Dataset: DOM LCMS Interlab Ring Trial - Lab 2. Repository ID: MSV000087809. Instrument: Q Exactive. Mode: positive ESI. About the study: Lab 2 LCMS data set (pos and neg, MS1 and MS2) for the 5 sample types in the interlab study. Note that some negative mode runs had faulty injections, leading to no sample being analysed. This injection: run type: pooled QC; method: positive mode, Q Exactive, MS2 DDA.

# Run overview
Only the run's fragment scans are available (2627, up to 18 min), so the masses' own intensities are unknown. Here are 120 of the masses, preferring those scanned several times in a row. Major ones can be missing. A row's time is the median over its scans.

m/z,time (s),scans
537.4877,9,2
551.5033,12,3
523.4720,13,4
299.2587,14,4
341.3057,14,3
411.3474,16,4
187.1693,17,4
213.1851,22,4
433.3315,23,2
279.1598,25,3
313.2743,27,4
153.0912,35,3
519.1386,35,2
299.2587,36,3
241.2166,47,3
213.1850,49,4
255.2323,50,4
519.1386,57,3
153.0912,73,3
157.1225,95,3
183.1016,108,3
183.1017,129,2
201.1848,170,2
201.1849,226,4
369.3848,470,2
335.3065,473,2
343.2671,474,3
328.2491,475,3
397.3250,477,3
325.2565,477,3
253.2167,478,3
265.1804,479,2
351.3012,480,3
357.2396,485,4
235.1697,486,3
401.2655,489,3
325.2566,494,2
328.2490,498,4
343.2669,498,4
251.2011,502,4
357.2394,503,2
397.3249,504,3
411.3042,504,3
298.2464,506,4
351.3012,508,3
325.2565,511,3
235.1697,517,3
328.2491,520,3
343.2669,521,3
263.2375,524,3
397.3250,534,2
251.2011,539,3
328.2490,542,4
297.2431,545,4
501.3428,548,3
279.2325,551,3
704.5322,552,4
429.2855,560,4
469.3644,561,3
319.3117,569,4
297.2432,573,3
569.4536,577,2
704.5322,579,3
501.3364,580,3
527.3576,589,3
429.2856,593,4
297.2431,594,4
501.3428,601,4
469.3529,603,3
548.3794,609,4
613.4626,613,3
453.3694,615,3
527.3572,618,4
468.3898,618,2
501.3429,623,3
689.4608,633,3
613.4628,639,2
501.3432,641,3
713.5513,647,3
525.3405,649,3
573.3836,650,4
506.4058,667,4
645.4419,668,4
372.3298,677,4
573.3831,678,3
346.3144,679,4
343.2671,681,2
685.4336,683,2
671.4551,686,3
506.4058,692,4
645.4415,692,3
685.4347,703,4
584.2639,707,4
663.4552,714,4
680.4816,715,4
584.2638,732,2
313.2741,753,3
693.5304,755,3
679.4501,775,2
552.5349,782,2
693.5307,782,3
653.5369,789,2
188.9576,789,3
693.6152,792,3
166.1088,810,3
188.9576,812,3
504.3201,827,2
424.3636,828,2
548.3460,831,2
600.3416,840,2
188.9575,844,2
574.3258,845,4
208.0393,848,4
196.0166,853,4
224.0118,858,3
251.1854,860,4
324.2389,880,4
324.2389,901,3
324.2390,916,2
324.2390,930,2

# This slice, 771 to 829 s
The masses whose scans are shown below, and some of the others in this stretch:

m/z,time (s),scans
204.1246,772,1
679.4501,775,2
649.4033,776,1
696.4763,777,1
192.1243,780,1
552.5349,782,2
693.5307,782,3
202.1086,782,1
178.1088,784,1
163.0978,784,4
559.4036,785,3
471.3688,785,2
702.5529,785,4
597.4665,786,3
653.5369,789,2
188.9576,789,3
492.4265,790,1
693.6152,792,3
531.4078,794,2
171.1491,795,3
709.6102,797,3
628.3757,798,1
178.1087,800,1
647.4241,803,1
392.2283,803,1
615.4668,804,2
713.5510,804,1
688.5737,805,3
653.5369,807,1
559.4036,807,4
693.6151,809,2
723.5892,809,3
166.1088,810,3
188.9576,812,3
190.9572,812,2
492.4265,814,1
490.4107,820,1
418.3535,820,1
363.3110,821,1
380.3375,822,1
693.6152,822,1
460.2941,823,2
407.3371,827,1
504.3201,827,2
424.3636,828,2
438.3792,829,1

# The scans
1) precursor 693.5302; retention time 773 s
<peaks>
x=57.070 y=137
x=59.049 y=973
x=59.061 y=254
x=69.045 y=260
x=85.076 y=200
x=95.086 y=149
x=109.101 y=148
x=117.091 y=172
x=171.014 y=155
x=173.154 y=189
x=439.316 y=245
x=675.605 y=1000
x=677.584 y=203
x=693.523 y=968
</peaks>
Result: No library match. No formula scored well. Low-mass fragments fit 173.154 C10H21O2+, 85.076 C4H9N2+, 69.045 C3H5N2+, 59.061 C2H7N2+, 59.049 C3H7O+.

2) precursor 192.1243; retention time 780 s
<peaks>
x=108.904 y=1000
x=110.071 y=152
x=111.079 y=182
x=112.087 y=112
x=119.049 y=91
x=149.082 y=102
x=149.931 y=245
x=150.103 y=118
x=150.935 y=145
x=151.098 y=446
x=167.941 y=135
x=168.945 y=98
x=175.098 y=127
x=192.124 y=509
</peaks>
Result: Assigned product ions: 151.098 C7H11N4+, 110.071 C5H8N3+. The ion is C9H14N5+.

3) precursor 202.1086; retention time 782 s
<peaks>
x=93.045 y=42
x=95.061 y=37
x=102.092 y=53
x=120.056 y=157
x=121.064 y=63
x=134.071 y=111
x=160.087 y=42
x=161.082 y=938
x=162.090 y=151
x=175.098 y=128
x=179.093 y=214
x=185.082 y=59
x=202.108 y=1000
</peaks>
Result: The ion is C10H12N5+. (p = 0.99)

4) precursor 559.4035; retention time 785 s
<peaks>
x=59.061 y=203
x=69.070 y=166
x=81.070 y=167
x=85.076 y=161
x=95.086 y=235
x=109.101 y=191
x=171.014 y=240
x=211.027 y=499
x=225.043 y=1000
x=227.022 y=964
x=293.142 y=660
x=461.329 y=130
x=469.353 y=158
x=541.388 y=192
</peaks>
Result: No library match. No formula scored well. Low-mass fragments fit 109.101 C8H13+, 95.086 C7H11+, 81.070 C6H9+, 69.070 C5H9+, 59.061 C2H7N2+.

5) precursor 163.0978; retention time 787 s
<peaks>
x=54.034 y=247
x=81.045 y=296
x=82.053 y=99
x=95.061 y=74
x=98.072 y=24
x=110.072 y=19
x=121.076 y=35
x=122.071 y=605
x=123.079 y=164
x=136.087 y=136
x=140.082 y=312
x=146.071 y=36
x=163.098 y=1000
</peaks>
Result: Fragment formulas: 136.087 C7H10N3+, 122.071 C6H8N3+, 81.045 C4H5N2+, 54.034 C3H4N+. The ion is C8H11N4+. (p = 1.00)

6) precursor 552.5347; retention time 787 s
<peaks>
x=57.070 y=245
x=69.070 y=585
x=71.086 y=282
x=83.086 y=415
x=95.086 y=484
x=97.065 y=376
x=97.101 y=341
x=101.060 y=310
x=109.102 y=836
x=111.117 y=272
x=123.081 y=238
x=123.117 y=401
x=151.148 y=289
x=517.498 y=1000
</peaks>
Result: Ion formula probably C35H70NO3+. (p = 0.61)

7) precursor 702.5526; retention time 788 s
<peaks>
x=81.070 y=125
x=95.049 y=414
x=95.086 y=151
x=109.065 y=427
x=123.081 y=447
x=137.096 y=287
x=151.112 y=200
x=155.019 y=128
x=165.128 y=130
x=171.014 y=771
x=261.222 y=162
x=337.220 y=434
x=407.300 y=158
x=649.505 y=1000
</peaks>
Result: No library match. No formula scored well. Low-mass fragments fit 151.112 C10H15O+, 137.096 C9H13O+, 109.065 C7H9O+, 95.086 C7H11+, 95.049 C6H7O+.

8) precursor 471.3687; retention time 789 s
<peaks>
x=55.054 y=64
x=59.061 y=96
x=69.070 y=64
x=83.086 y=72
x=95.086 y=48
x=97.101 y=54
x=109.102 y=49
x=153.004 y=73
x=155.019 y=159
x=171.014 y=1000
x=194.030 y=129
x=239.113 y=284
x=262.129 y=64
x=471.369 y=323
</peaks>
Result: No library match. No formula scored well. Low-mass fragments fit 97.101 C7H13+, 83.086 C6H11+, 69.070 C5H9+, 59.061 C2H7N2+, 55.054 C4H7+.

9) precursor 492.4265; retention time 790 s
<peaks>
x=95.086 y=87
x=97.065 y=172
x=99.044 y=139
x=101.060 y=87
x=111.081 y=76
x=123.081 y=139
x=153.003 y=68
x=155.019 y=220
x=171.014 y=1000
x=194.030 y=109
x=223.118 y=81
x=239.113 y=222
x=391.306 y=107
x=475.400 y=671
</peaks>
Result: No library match. No formula scored well. Neutral losses: NH3 to 475.400. Low-mass fragments fit 111.081 C7H11O+, 101.060 C5H9O2+, 99.044 C5H7O2+, 97.065 C6H9O+, 95.086 C7H11+.

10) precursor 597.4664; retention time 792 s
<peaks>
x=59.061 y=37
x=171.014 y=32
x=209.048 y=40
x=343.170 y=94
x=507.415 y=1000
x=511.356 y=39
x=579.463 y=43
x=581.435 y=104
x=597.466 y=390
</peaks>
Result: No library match. Formula candidates: C34H65N2O4S+ 0.09.

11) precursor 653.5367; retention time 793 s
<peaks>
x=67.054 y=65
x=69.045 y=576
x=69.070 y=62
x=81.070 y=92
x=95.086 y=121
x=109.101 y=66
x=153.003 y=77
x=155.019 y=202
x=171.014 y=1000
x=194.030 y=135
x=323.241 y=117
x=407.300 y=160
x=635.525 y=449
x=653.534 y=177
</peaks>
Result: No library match. No formula scored well. Neutral losses: H2O to 635.525. Low-mass fragments fit 109.101 C8H13+, 95.086 C7H11+, 81.070 C6H9+, 69.045 C3H5N2+, 67.054 C5H7+.

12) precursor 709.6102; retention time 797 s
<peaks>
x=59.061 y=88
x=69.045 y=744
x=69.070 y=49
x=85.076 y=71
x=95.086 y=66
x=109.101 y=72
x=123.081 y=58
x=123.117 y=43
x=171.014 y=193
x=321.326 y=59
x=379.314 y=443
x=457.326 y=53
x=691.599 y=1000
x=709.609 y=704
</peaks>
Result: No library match. No formula scored well. Neutral losses: H2O to 691.599. Low-mass fragments fit 109.101 C8H13+, 95.086 C7H11+, 85.076 C4H9N2+, 69.045 C3H5N2+, 59.061 C2H7N2+.

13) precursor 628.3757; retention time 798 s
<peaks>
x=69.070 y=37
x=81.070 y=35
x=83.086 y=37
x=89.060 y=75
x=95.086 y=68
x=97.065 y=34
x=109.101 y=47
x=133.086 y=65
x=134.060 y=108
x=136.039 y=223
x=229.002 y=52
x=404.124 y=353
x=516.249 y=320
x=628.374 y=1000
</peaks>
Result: Bemotrizinol, CCCCC(CC)COc1ccc(-c2nc(-c3ccc(OC)cc3)nc(-c3ccc(OCC(CC)CCCC)cc3O)n2)c(O)c1 or a close isomer (C38H49N3O5, [M+H]+). (p = 0.99).
Ranked candidates for C38H49N3O5 [M+H]+: Bemotrizinol, CCCCC(CC)COc1ccc(-c2nc(-c3ccc(OC)cc3)nc(-c3ccc(OCC(CC)CCCC)cc3O)n2)c(O)c1: 0.24; CCCCC(CC)COc1cccc(-c2nc(-c3ccc(OC)cc3)nc(-c3cccc(OCC(CC)CCCC)c3O)n2)c1O: 0.04; CCC(C)CC(CC)Oc1ccc(-c2nc(-c3ccc(OC)cc3)nc(-c3ccc(OC(CC)CC(C)CC)cc3O)n2)c(O)c1: 0.03; CCCCC(CC)COc1ccc(-c2nc(-c3ccc(C)cc3O)nc(-c3ccc(OCC(CC)CCCC)cc3O)n2)c(O)c1 (in silico): 0.03; something else: 0.66

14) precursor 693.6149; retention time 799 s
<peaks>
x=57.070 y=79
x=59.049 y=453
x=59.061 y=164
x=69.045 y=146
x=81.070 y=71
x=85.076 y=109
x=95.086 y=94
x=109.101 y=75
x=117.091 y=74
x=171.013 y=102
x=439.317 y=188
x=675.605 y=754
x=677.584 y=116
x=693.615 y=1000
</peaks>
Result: Best formula C42H80N2O5 as [M+H]+; not identified further.

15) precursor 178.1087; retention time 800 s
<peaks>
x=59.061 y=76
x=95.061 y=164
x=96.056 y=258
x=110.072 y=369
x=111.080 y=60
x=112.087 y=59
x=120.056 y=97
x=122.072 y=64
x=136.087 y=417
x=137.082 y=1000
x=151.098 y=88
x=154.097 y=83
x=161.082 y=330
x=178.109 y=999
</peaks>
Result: Fragment formulas: 137.082 C6H9N4+, 136.087 C7H10N3+, 110.072 C5H8N3+. The ion is C8H12N5+. (p = 1.00)

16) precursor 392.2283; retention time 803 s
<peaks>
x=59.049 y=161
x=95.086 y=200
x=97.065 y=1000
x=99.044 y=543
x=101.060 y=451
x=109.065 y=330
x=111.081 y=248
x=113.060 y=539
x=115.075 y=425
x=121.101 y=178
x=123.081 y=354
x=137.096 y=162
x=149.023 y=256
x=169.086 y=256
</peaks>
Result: Likely formula C18H30O8 ([M+NH4]+, ion C18H34NO8+). (p = 0.95).
Ranked candidates for C18H30O8 [M+NH4]+: CC(OCC1CO1)C(OCC1CO1)C(OCC1CO1)C(C)OCC1CO1: 0.07; C(OCC(COCC1CO1)C(COCC1CO1)COCC1CO1)C1CO1: 0.04; something else: 0.89

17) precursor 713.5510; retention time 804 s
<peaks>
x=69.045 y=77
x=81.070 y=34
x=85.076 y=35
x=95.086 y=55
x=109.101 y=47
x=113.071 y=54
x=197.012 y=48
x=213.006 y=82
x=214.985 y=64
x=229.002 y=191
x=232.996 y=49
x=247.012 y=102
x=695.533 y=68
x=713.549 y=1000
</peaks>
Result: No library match. No formula scored well. Low-mass fragments fit 113.071 C5H9N2O+, 109.101 C8H13+, 95.086 C7H11+, 85.076 C4H9N2+, 69.045 C3H5N2+.

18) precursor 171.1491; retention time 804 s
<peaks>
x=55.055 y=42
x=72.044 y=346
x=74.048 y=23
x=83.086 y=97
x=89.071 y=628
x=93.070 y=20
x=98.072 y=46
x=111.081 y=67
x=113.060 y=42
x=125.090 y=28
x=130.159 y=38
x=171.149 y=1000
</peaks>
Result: [M+H]+ of C9H18N2O; best candidate, uncertain: 3-Cyclohexyl-1,1-dimethylurea, CN(C)C(=O)NC1CCCCC1. (p = 0.51).
Ranked candidates for C9H18N2O [M+H]+: 3-Cyclohexyl-1,1-dimethylurea, CN(C)C(=O)NC1CCCCC1: 0.51; something else: 0.49

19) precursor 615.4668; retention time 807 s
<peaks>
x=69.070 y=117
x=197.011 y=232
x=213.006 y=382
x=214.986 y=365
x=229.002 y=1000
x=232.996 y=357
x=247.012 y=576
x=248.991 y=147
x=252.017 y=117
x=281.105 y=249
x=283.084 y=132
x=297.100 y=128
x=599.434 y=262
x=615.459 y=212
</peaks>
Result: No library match. No formula scored well. Low-mass fragments fit 69.070 C5H9+.

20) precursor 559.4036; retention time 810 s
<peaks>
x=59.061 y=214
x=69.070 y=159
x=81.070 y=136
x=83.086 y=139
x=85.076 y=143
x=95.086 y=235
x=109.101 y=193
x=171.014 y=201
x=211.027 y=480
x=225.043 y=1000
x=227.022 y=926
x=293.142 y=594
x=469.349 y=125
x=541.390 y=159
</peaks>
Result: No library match. No formula scored well. Low-mass fragments fit 109.101 C8H13+, 95.086 C7H11+, 85.076 C4H9N2+, 69.070 C5H9+, 59.061 C2H7N2+.

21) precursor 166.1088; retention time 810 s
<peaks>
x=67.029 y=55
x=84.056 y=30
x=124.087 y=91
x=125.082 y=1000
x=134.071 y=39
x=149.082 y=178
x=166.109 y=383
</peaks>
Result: The ion is C7H12N5+. (p = 1.00)

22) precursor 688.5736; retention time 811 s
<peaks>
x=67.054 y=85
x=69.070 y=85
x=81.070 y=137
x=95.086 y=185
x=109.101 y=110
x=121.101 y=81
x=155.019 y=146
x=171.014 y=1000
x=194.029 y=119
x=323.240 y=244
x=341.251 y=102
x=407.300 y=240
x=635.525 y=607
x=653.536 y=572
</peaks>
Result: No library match. No formula scored well. Neutral losses: H2O + NH3 to 653.536. Low-mass fragments fit 109.101 C8H13+, 95.086 C7H11+, 81.070 C6H9+, 69.070 C5H9+, 67.054 C5H7+.

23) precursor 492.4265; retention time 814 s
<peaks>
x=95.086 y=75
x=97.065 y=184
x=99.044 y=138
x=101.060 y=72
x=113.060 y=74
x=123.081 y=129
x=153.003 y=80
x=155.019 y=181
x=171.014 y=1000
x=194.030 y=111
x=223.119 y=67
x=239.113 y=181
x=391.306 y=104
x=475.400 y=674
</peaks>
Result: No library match. No formula scored well. Neutral losses: NH3 to 475.400. Low-mass fragments fit 113.060 C6H9O2+, 101.060 C5H9O2+, 99.044 C5H7O2+, 97.065 C6H9O+, 95.086 C7H11+.

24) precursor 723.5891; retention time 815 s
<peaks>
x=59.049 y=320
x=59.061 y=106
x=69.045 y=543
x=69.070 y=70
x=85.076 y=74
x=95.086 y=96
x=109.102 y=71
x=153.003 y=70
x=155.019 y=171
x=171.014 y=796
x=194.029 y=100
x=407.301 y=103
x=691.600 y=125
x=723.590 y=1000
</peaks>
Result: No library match. No formula scored well. Low-mass fragments fit 95.086 C7H11+, 85.076 C4H9N2+, 69.045 C3H5N2+, 59.061 C2H7N2+, 59.049 C3H7O+.

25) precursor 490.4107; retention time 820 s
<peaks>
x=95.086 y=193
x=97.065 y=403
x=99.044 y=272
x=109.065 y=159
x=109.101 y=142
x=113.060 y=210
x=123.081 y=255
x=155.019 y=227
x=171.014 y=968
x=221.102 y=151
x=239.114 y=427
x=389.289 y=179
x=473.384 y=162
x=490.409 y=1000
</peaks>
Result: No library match. No formula scored well. Neutral losses: NH3 to 473.384. Low-mass fragments fit 113.060 C6H9O2+, 109.065 C7H9O+, 99.044 C5H7O2+, 97.065 C6H9O+, 95.086 C7H11+.

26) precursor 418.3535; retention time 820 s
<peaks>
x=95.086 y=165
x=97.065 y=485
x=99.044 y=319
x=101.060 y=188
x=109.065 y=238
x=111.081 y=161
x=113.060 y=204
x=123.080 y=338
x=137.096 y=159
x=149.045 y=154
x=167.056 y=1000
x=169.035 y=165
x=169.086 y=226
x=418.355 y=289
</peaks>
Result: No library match. No formula scored well. Low-mass fragments fit 113.060 C6H9O2+, 109.065 C7H9O+, 101.060 C5H9O2+, 99.044 C5H7O2+, 97.065 C6H9O+.

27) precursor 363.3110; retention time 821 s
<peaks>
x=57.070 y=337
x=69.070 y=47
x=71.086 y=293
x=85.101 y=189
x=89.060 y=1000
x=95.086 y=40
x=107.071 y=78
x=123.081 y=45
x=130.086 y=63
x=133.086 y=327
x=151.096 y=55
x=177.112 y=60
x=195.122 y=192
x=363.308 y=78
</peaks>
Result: The ion is C20H43O5+. (p = 1.00)

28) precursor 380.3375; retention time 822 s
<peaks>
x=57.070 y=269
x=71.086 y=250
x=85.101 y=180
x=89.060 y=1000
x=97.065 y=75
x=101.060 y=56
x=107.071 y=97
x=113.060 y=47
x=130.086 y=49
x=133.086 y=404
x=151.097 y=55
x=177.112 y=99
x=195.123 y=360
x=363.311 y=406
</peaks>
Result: [M+NH4]+ of C20H42O5; probably 3,6,9,12-Tetraoxatetracosan-1-ol, CCCCCCCCCCCCOCCOCCOCCOCCO or a near isomer. (p = 0.87). Likely class: Organooxygen compounds.
Ranked candidates for C20H42O5 [M+NH4]+: 3,6,9,12-Tetraoxatetracosan-1-ol, CCCCCCCCCCCCOCCOCCOCCOCCO: 0.40; 2-[2-[2-[2-(3-methylundecoxy)ethoxy]ethoxy]ethoxy]ethanol, CCCCCCCCC(C)CCOCCOCCOCCOCCO: 0.06; something else: 0.54

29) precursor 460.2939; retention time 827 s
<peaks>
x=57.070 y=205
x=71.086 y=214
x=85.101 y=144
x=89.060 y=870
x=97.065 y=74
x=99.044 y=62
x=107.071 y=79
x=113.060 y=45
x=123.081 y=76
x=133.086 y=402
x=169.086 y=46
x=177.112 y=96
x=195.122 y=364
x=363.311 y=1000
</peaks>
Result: Peaks explained: 363.311 C20H43O5+, 133.086 C6H13O3+, 89.060 C4H9O2+. Tentatively CCCCCCCCCCCCOCCOCCOCCOCCOS(=O)(=O)O or a related isomer (C20H42O8S, [M+NH4]+). (p = 0.54)

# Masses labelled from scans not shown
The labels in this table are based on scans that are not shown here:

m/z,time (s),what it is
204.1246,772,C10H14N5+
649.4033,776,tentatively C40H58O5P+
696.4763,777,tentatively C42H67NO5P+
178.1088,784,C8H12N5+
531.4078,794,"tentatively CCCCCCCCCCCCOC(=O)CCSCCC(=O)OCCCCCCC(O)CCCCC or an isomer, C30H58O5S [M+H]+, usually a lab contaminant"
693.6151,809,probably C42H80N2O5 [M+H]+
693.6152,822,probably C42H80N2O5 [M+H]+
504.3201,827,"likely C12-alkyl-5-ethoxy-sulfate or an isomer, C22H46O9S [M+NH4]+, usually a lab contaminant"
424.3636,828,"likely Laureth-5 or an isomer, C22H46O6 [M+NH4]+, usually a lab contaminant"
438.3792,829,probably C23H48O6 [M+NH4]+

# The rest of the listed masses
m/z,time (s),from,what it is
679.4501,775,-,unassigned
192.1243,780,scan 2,probably C9H14N5+
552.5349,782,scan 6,tentatively C35H70NO3+
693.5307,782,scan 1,unassigned
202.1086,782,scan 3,C10H12N5+
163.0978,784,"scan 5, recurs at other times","C8H11N4+ (perhaps background, or a peak's tail)"
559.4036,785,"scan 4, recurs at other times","unassigned (perhaps background, or a peak's tail)"
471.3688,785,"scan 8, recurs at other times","unassigned (perhaps background, or a peak's tail)"
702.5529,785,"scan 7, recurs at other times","unassigned (perhaps background, or a peak's tail)"
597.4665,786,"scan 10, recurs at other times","unassigned (perhaps background, or a peak's tail)"
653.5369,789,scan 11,unassigned
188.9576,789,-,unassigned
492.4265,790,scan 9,unassigned
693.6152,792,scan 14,probably C42H80N2O5 [M+H]+
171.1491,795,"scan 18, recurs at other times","tentatively 3-Cyclohexyl-1,1-dimethylurea, C9H18N2O [M+H]+ (perhaps background, or a peak's tail)"
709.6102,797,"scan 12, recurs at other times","unassigned (perhaps background, or a peak's tail)"
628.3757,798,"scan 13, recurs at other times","Bemotrizinol or an isomer, C38H49N3O5 [M+H]+, usually a lab contaminant (perhaps background, or a peak's tail)"
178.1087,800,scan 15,C8H12N5+
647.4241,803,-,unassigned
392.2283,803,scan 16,probably C18H30O8 [M+NH4]+
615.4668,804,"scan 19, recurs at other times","unassigned (perhaps background, or a peak's tail)"
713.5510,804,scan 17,unassigned
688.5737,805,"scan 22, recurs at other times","unassigned (perhaps background, or a peak's tail)"
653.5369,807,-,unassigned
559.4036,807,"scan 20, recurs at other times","unassigned (perhaps background, or a peak's tail)"
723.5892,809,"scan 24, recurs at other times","unassigned (perhaps background, or a peak's tail)"
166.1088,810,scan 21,C7H12N5+
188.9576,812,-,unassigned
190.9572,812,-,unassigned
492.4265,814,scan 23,unassigned
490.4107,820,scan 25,unassigned
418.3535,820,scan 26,unassigned
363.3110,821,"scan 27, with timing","probably [M+H]+ of the molecule that gives 380.3375 (likely 3,6,9,12-Tetraoxatetracosan-1-ol or an isomer), usually a lab contaminant"
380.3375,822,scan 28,"likely 3,6,9,12-Tetraoxatetracosan-1-ol or an isomer, C20H42O5 [M+NH4]+, usually a lab contaminant"
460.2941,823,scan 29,"tentatively CCCCCCCCCCCCOCCOCCOCCOCCOS(=O)(=O)O or an isomer, C20H42O8S [M+NH4]+, usually a lab contaminant"
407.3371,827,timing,"probably [M+H]+ of the molecule that gives 424.3636 (likely Laureth-5 or an isomer), usually a lab contaminant"

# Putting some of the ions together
- At 822 s, 2 masses probably come from one molecule, likely 3,6,9,12-Tetraoxatetracosan-1-ol or an isomer (C20H42O5), usually a lab contaminant: 380.3375 [M+NH4]+ and 363.3110 [M+H]+.
- At 828 s, 2 masses probably come from one molecule, likely Laureth-5 or an isomer (C22H46O6), usually a lab contaminant: 424.3636 [M+NH4]+ and 407.3371 [M+H]+.